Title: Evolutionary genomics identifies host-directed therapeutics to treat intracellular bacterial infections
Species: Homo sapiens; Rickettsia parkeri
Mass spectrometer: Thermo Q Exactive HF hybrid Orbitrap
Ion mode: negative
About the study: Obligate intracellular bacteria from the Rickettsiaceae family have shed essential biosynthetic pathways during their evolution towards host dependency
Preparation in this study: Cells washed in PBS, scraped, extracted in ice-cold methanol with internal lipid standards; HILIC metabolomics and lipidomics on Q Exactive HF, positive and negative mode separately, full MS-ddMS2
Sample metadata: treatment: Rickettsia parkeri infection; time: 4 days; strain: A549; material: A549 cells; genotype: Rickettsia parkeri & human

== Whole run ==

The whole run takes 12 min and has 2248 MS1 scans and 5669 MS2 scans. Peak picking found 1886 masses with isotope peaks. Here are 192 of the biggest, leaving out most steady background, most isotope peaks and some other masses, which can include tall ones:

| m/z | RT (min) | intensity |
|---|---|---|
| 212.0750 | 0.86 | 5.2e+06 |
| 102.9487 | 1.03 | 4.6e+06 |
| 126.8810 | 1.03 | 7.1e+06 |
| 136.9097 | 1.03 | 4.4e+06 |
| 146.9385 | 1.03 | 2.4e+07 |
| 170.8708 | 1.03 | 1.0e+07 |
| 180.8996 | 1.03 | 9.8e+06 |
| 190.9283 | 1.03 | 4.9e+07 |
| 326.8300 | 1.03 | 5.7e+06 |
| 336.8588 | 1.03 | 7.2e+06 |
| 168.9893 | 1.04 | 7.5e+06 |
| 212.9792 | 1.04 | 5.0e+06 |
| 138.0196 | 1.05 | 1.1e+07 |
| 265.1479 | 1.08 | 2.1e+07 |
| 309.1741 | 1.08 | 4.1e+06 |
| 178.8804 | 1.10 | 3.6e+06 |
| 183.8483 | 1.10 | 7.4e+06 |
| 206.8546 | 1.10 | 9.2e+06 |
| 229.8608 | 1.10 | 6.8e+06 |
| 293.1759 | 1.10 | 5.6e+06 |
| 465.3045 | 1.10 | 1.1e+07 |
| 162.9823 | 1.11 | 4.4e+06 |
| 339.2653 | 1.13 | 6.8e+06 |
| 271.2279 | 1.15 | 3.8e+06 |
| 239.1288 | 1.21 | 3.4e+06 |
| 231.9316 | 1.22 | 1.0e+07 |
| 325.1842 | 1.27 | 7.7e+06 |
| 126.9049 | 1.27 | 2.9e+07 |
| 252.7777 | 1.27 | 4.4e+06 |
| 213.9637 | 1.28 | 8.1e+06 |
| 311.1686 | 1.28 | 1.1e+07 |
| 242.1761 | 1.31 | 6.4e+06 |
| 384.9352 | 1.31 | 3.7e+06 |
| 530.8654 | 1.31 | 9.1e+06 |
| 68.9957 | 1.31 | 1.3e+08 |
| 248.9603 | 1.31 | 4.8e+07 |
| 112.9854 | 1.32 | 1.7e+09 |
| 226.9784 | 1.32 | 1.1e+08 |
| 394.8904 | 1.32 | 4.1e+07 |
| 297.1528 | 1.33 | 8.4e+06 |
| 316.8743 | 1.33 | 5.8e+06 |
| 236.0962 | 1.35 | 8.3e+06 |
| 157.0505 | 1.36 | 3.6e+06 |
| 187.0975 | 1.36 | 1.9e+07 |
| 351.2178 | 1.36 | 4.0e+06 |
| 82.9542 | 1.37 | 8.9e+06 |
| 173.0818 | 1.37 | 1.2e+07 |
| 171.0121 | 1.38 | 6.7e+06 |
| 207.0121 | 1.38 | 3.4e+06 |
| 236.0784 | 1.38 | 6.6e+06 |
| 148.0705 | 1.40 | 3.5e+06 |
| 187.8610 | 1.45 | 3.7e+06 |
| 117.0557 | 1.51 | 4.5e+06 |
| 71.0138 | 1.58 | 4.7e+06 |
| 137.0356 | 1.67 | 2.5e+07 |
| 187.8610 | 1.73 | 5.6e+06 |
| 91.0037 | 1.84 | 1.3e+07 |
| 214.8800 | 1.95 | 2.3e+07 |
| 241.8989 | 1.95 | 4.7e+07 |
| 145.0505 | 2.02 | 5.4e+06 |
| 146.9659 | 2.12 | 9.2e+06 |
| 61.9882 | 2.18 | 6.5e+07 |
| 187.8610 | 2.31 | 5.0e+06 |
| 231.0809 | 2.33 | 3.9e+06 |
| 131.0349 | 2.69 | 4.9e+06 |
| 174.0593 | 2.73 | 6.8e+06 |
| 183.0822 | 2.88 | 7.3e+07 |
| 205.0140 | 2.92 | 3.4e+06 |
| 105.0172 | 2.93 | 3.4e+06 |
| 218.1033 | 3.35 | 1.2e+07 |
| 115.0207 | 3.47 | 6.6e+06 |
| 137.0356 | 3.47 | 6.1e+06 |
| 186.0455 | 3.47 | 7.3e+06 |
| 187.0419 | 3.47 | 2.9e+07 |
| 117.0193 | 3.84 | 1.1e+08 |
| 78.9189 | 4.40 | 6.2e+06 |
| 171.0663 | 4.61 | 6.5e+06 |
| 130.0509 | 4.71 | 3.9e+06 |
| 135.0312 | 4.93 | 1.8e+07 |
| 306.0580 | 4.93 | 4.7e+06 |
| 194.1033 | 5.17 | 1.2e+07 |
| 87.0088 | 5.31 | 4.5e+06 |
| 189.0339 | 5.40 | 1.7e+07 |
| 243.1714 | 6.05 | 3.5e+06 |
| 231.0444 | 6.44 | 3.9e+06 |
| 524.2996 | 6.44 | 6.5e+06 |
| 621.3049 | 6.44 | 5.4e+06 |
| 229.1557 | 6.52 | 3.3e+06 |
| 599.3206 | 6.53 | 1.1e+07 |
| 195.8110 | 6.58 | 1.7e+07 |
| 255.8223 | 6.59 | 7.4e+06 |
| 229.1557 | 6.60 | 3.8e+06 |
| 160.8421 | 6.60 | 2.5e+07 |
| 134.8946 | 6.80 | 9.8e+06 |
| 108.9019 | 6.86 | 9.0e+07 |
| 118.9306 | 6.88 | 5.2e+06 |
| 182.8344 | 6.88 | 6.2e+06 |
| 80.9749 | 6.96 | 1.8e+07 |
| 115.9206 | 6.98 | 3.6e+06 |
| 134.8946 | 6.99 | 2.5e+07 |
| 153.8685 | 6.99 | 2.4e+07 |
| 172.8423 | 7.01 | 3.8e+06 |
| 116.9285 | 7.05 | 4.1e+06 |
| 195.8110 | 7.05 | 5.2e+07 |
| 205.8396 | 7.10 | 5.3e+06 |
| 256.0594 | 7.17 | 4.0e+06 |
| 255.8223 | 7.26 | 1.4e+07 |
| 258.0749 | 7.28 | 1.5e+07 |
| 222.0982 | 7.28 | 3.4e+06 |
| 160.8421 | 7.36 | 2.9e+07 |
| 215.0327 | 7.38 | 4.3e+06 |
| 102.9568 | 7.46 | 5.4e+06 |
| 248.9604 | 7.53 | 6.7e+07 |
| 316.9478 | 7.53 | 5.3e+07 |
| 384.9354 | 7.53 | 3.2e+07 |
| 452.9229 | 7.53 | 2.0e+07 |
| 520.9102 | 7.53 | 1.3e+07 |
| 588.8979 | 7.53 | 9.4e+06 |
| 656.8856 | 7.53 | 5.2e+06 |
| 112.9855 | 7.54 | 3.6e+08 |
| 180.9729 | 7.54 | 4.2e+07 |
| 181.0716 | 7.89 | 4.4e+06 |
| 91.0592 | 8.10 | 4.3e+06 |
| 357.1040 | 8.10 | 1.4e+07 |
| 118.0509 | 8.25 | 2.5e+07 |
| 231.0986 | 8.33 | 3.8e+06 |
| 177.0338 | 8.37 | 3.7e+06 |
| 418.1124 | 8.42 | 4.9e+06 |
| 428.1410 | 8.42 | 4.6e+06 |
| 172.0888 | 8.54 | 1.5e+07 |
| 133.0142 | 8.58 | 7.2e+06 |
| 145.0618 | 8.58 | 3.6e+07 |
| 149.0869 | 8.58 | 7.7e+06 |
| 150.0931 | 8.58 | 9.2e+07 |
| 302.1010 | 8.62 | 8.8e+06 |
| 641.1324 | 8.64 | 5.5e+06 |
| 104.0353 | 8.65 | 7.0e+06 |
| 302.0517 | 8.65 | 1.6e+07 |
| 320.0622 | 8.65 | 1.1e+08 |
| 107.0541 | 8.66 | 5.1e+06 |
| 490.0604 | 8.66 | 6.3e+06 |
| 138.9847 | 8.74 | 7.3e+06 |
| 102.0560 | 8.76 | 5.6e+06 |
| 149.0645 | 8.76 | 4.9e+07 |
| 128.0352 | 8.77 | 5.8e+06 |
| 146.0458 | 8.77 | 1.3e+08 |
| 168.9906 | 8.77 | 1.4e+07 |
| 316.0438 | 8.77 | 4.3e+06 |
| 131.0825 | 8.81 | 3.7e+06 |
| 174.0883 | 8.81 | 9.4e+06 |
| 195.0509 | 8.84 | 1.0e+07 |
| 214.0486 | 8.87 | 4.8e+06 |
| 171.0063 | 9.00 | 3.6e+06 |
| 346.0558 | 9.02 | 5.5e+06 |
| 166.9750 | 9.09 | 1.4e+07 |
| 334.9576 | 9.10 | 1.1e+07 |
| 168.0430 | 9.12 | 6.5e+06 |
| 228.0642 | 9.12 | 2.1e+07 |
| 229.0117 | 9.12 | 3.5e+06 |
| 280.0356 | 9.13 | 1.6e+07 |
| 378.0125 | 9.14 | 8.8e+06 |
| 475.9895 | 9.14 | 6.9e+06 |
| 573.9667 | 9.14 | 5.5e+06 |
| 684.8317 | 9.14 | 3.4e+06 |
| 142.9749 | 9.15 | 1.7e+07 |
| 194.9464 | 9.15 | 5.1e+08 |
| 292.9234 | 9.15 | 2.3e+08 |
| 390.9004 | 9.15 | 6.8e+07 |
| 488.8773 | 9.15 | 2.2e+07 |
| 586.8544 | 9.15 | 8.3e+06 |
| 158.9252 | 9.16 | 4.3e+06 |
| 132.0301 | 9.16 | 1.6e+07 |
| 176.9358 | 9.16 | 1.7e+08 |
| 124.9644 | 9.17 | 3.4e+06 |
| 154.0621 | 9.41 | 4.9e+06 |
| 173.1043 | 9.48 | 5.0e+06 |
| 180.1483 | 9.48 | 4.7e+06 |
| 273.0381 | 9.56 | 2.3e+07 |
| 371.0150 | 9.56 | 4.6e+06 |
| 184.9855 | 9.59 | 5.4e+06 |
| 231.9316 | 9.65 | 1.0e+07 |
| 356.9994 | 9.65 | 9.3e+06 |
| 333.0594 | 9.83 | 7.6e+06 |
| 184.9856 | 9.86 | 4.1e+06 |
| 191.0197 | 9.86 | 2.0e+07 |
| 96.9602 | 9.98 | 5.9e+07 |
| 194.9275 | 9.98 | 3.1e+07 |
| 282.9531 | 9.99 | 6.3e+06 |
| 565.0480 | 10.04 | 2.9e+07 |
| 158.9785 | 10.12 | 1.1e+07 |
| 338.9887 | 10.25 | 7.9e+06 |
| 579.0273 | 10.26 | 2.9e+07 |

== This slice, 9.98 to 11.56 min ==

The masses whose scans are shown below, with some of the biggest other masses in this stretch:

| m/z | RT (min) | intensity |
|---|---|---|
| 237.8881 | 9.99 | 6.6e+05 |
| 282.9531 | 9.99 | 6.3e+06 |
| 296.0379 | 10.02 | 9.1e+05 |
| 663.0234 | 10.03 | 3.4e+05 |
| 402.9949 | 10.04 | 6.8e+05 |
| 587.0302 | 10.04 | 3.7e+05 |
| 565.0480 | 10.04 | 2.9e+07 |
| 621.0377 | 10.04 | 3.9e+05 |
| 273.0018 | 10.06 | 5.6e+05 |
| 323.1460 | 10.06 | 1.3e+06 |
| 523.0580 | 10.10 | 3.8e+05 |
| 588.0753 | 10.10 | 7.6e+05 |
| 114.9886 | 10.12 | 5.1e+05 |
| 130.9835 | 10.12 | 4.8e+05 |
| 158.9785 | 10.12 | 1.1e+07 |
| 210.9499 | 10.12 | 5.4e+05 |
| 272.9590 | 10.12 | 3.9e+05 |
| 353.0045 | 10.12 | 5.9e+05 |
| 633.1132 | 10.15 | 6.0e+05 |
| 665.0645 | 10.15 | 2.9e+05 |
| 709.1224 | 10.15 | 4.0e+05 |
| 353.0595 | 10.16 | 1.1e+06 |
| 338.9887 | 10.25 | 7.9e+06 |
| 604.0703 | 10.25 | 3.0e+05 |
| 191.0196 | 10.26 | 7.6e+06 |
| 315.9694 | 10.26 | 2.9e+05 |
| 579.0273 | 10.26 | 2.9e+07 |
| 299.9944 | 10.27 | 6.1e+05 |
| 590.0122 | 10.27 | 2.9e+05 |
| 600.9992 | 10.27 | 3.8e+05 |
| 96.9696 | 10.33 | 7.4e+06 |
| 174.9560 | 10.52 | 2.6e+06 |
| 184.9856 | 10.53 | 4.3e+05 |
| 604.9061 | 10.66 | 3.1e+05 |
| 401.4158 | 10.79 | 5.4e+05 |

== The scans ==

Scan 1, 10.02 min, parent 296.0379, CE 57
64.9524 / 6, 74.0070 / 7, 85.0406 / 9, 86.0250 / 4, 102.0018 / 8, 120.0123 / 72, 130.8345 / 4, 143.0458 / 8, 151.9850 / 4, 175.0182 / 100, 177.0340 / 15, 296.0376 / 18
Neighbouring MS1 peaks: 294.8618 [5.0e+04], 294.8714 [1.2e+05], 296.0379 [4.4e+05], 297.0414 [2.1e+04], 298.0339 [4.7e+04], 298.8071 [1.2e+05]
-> Tentative: Cystinylglycine (C8H15N3O5S2, [M-H]-), NC(CSSCC(N)C(=O)NCC(=O)O)C(=O)O, or a close isomer.
Peak formulas, by exact mass:
296.0376: precursor
177.0340: C5H9N2O3S-
175.0182: C5H7N2O3S-
151.9850: C3H6NO2S2-
143.0458: C5H7N2O3-
120.0123: C3H6NO2S-
102.0018: C3H4NOS-
86.0250: C3H4NO2-
85.0406: C3H5N2O-
74.0070: C2H4NS-

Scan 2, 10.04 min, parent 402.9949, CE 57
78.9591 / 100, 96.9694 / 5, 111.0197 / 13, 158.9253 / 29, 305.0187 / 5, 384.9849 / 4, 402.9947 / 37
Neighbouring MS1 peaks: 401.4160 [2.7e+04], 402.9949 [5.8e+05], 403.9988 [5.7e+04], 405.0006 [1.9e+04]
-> Composition C9H13N2O12P2-; not identified further. Estimated probability 1.00.
Peak formulas, by exact mass:
402.9947: precursor
384.9849: C9H11N2O11P2- (H2O lost)
305.0187: C9H10N2O8P- (H3PO4 lost)
111.0197: C4H3N2O2-
96.9694: H2O4P-
78.9591: O3P-

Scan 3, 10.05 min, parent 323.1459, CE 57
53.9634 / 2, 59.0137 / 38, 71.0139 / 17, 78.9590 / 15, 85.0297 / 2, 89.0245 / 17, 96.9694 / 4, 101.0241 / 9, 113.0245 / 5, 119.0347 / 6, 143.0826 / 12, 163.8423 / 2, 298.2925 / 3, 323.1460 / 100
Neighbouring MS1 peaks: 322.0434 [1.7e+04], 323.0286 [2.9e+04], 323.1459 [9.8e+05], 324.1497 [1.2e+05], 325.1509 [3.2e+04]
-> Composition C12H23N2O8-; not identified further. Estimated probability 0.99.
Peak formulas, by exact mass:
323.1460: precursor
143.0826: C6H11N2O2-
119.0347: C4H7O4-
113.0245: C5H5O3-
101.0241: C4H5O3-
89.0245: C3H5O3-
85.0297: C4H5O2-
71.0139: C3H3O2-
59.0137: C2H3O2-

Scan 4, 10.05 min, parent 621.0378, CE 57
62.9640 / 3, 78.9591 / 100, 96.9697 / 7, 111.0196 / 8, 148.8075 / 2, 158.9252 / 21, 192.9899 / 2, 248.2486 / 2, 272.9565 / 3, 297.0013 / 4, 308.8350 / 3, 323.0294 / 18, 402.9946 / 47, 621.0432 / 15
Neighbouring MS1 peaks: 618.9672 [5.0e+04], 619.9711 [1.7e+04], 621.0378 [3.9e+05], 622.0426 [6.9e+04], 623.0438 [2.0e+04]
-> Ion C17H23N2O19P2-, likely [M-H]- of C17H24N2O19P2; structure open. Estimated probability 0.97. Class: Pyrimidine nucleotides.
Possible structures for C17H24N2O19P2 [M-H]- (probability):
CC(=O)OC1C(C(=O)O)OC(OP(=O)(O)OP(=O)(O)OCC2OC(n3ccc(=O)[nH]c3=O)C(O)C2O)C(O)C1O (in silico): 0.07
CC(=O)OC1C(OP(=O)(O)OP(=O)(O)OCC2OC(n3ccc(=O)[nH]c3=O)C(O)C2O)OC(C(=O)O)C(O)C1O (in silico): 0.06
CC(=O)OC1C(O)C(OP(=O)(O)OP(=O)(O)OCC2OC(n3ccc(=O)[nH]c3=O)C(O)C2O)OC(C(=O)O)C1O (in silico): 0.04
something else: 0.83
Peak formulas, by exact mass:
621.0432: precursor
402.9946: C9H13N2O12P2-
111.0196: C4H3N2O2-
96.9697: H2O4P-
78.9591: O3P-

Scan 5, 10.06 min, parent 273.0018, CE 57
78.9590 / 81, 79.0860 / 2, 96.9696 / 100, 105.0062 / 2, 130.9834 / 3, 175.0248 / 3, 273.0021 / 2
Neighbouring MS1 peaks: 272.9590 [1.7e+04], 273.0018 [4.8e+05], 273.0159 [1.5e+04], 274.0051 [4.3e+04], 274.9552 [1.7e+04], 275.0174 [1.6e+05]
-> Ion C6H10O10P-, likely [M-H]- of C6H11O10P; structure open. Estimated probability 0.99.
Possible structures for C6H11O10P [M-H]- (probability):
glucuronic acid 1-phosphate, O=C(O)C1OC(OP(=O)(O)O)C(O)C(O)C1O: 0.12
6-phospho-2-dehydro-gluconate, O=C(O)C(=O)C(O)C(O)C(O)COP(=O)(O)O: 0.10
2,3,4-trihydroxy-6-oxo-5-phosphonooxyhexanoic acid, O=CC(OP(=O)(O)O)C(O)C(O)C(O)C(=O)O: 0.06
4,5,6-trihydroxy-2-oxo-3-phosphonooxyhexanoic acid, O=C(O)C(=O)C(OP(=O)(O)O)C(O)C(O)CO: 0.04
something else: 0.68
Peak formulas, by exact mass:
273.0021: precursor
96.9696: H2O4P-
78.9590: O3P-

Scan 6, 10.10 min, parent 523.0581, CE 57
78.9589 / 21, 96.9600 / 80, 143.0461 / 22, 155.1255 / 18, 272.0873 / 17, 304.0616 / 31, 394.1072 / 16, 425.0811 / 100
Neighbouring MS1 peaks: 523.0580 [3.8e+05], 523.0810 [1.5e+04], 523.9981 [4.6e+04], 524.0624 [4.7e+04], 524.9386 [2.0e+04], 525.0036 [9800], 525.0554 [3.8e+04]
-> Neutral losses: H3PO4 to 425.0811. Formula: undetermined. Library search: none.

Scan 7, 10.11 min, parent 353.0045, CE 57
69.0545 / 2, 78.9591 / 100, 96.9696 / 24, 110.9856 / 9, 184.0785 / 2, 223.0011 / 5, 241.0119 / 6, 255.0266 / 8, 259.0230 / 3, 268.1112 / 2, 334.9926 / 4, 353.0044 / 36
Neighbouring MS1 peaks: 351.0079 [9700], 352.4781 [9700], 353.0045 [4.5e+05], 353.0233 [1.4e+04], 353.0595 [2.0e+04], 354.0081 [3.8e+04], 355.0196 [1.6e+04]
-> Ion C7H15O12P2-, likely [M-H]- of C7H16O12P2; structure open. Estimated probability 0.98. Class: Organooxygen compounds.
Possible structures for C7H16O12P2 [M-H]- (probability):
COP(=O)(O)OC1C(O)C(O)C(O)C(O)C1OP(=O)(O)O (in silico): 0.07
COC1C(O)C(O)C(OP(=O)(O)O)C(O)C1OP(=O)(O)O: 0.06
COP(=O)(O)OC1C(O)C(O)C(OP(=O)(O)O)C(O)C1O (in silico): 0.04
COP(=O)(O)OC1C(O)C(O)C(O)C(OP(=O)(O)O)C1O (in silico): 0.03
something else: 0.80
Peak formulas, by exact mass:
353.0044: precursor
255.0266: C7H12O8P- (H3PO4 lost)
241.0119: C6H10O8P-
223.0011: C6H8O7P-
110.9856: CH4O4P-
96.9696: H2O4P-
78.9591: O3P-

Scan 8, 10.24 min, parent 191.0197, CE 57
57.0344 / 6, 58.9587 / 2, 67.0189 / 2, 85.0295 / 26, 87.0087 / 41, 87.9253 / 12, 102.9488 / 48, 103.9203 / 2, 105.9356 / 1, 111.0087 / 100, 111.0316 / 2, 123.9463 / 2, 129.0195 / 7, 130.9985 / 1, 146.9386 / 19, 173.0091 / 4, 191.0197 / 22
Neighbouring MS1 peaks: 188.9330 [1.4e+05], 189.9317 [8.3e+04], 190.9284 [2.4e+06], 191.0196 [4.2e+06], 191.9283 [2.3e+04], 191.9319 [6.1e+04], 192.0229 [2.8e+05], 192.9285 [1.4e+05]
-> [M-H]- of Citric acid (C6H8O7); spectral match. O=C(O)CC(O)(CC(=O)O)C(=O)O.
Peak formulas, by exact mass:
191.0197: precursor
173.0091: C6H5O6- (H2O lost)
129.0195: C5H5O4- (CH2O3 lost)
111.0087: C5H3O3- (CH4O4 lost)
87.0087: C3H3O3-
85.0295: C4H5O2-
57.0344: C3H5O-

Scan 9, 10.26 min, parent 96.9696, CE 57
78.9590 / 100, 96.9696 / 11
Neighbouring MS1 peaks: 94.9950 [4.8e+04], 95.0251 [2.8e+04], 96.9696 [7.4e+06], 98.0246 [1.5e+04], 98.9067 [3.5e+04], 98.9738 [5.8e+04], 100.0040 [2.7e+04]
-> Composition H2O4P-; not identified further. Possibly formed in the source. Estimated probability 0.98.
Peak formulas, by exact mass:
96.9696: precursor
78.9590: O3P- (H2O lost)

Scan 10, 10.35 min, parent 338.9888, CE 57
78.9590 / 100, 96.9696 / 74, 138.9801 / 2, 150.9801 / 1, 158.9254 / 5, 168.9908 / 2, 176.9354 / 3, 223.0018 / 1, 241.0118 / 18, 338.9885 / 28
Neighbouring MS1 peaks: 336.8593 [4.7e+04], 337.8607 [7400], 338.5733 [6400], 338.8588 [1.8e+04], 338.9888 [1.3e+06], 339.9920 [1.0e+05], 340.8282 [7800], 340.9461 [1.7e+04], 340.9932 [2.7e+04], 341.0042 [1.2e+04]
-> Ion C6H13O12P2-, likely [M-H]- of C6H14O12P2; structure open. Estimated probability 0.99. Class: Organooxygen compounds.
Peak formulas, by exact mass:
338.9885: precursor
241.0118: C6H10O8P- (H3PO4 lost)
96.9696: H2O4P-
78.9590: O3P-

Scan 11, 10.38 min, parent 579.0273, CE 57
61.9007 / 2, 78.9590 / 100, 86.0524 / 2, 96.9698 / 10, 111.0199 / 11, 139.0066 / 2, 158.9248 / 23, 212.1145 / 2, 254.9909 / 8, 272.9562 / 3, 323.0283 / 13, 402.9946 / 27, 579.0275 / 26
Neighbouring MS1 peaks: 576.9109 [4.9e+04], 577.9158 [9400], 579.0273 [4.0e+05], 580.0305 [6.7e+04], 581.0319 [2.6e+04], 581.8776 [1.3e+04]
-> [M-H]-, C15H22N2O18P2, c1(=O)[nH]c(=O)ccn1C1OC(COP(=O)(O)OP(=O)(O)OC2OC(C(=O)O)C(O)C(O)C2O)C(O)C1O, Uridine 5'-diphosphoglucuronic acid [level 2] Regioisomers cannot be ruled out by MS2.
Peak formulas, by exact mass:
579.0275: precursor
402.9946: C9H13N2O12P2-
323.0283: C9H12N2O9P-
254.9909: C6H8O9P-
111.0199: C4H3N2O2-
96.9698: H2O4P-
78.9590: O3P-

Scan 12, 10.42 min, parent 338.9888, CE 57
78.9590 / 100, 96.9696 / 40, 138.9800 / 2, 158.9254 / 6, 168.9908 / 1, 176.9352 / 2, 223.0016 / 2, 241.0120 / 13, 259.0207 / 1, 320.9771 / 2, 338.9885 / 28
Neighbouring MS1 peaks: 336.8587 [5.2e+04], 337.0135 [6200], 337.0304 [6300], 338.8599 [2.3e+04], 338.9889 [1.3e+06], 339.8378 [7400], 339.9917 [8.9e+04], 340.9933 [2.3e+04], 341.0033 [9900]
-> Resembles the [M-H]- spectrum of Ribulose 1,5-bisphosphate (O=C(C(O)COP(=O)(O)O)C(O)COP(=O)(O)O, m/z 308.9782); the precursor differs by +CH2O. That gives C6H14O12P2 ([M-H]-). The formula is firmer than the structure.
Peak formulas, by exact mass:
338.9885: precursor
241.0120: C6H10O8P- (H3PO4 lost)
168.9908: C3H6O6P-
138.9800: C2H4O5P-
96.9696: H2O4P-
78.9590: O3P-

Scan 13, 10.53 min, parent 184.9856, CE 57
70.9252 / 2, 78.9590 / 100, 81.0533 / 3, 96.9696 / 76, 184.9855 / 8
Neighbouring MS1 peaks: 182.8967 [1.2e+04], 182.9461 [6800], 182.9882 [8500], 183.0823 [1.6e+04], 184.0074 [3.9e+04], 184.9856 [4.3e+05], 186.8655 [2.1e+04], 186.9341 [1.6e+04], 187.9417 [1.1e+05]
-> Ion C3H6O7P-, likely [M-H]- of C3H7O7P; structure open. Estimated probability 0.98.
Possible structures for C3H7O7P [M-H]- (probability):
3-phosphoglyceric acid, O=C(O)C(O)COP(=O)(O)O: 0.21
2-phosphoglyceric acid, O=C(O)C(CO)OP(=O)(O)O: 0.11
something else: 0.68
Peak formulas, by exact mass:
184.9855: precursor
96.9696: H2O4P- (C3H4O3 lost)
78.9590: O3P-

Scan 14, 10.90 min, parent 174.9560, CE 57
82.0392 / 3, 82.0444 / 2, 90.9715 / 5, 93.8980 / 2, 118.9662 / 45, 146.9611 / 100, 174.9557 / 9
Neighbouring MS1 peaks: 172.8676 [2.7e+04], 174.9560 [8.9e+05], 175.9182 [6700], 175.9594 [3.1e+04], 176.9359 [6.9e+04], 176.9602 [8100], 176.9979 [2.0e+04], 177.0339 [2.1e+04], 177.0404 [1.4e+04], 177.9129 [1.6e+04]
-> Likely calcium adduct ion: CaC3H3O6-. Estimated probability 0.89.

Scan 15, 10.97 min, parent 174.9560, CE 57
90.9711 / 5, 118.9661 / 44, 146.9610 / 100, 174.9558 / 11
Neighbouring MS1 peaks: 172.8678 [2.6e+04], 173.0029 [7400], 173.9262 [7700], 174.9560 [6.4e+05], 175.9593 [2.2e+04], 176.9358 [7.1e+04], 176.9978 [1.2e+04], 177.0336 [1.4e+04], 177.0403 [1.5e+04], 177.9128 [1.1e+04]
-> Likely calcium adduct ion: CaC3H3O6-. Estimated probability 0.89.

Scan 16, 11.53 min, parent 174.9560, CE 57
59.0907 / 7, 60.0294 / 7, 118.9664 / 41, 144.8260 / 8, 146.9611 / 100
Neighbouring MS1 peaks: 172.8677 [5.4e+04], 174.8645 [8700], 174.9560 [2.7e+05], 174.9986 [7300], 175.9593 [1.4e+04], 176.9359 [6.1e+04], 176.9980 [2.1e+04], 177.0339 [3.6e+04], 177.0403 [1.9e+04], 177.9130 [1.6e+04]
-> Likely inorganic or metal-containing ion. Estimated probability 0.65.

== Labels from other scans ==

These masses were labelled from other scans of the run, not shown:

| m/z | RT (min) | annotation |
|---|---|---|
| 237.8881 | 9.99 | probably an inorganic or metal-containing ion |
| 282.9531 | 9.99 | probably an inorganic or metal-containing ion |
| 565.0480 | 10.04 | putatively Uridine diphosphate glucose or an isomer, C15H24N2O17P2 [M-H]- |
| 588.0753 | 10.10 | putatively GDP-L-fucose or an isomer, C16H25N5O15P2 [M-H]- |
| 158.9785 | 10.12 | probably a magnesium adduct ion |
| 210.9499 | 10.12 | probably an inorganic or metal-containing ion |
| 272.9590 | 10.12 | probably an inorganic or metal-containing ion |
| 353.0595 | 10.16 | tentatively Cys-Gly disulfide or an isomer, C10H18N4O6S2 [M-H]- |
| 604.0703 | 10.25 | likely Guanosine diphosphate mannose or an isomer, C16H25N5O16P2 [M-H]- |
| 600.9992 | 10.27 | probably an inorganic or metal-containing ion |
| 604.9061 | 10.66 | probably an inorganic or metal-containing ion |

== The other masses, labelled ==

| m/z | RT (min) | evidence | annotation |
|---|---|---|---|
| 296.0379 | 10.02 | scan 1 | tentatively Cystinylglycine or an isomer, C8H15N3O5S2 [M-H]- |
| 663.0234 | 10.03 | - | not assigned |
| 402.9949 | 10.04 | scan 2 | C9H13N2O12P2- |
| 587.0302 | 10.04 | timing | probably [M+Na-2H]- of the molecule that gives 565.0480 (putatively Uridine diphosphate glucose or an isomer) |
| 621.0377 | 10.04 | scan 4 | probably C17H24N2O19P2 [M-H]- |
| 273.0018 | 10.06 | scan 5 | probably C6H11O10P [M-H]- |
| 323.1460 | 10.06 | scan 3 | C12H23N2O8- |
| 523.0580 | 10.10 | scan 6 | not assigned |
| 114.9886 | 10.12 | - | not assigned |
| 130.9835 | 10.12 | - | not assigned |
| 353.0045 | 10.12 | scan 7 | probably C7H16O12P2 [M-H]- |
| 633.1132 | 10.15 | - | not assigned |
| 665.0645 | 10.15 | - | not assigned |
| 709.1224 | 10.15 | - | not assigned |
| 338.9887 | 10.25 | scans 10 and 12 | probably C6H14O12P2 [M-H]- |
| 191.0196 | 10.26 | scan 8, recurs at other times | putatively Citric acid, C6H8O7 [M-H]- (perhaps background, or a peak's tail) |
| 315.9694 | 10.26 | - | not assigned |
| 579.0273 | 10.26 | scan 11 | putatively Uridine 5'-diphosphoglucuronic acid or an isomer, C15H22N2O18P2 [M-H]- |
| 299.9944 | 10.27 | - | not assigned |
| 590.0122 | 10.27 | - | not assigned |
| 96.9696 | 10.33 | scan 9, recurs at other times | probably H2O4P- (perhaps background, or a peak's tail) |
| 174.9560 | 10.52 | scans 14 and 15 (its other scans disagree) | probably a calcium adduct ion |
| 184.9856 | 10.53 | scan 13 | probably C3H7O7P [M-H]- |
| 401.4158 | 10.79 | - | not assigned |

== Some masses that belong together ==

- At 10.04 min, 2 masses probably come from one molecule, putatively Uridine diphosphate glucose or an isomer (C15H24N2O17P2): 565.0480 [M-H]- and 587.0302 [M+Na-2H]-.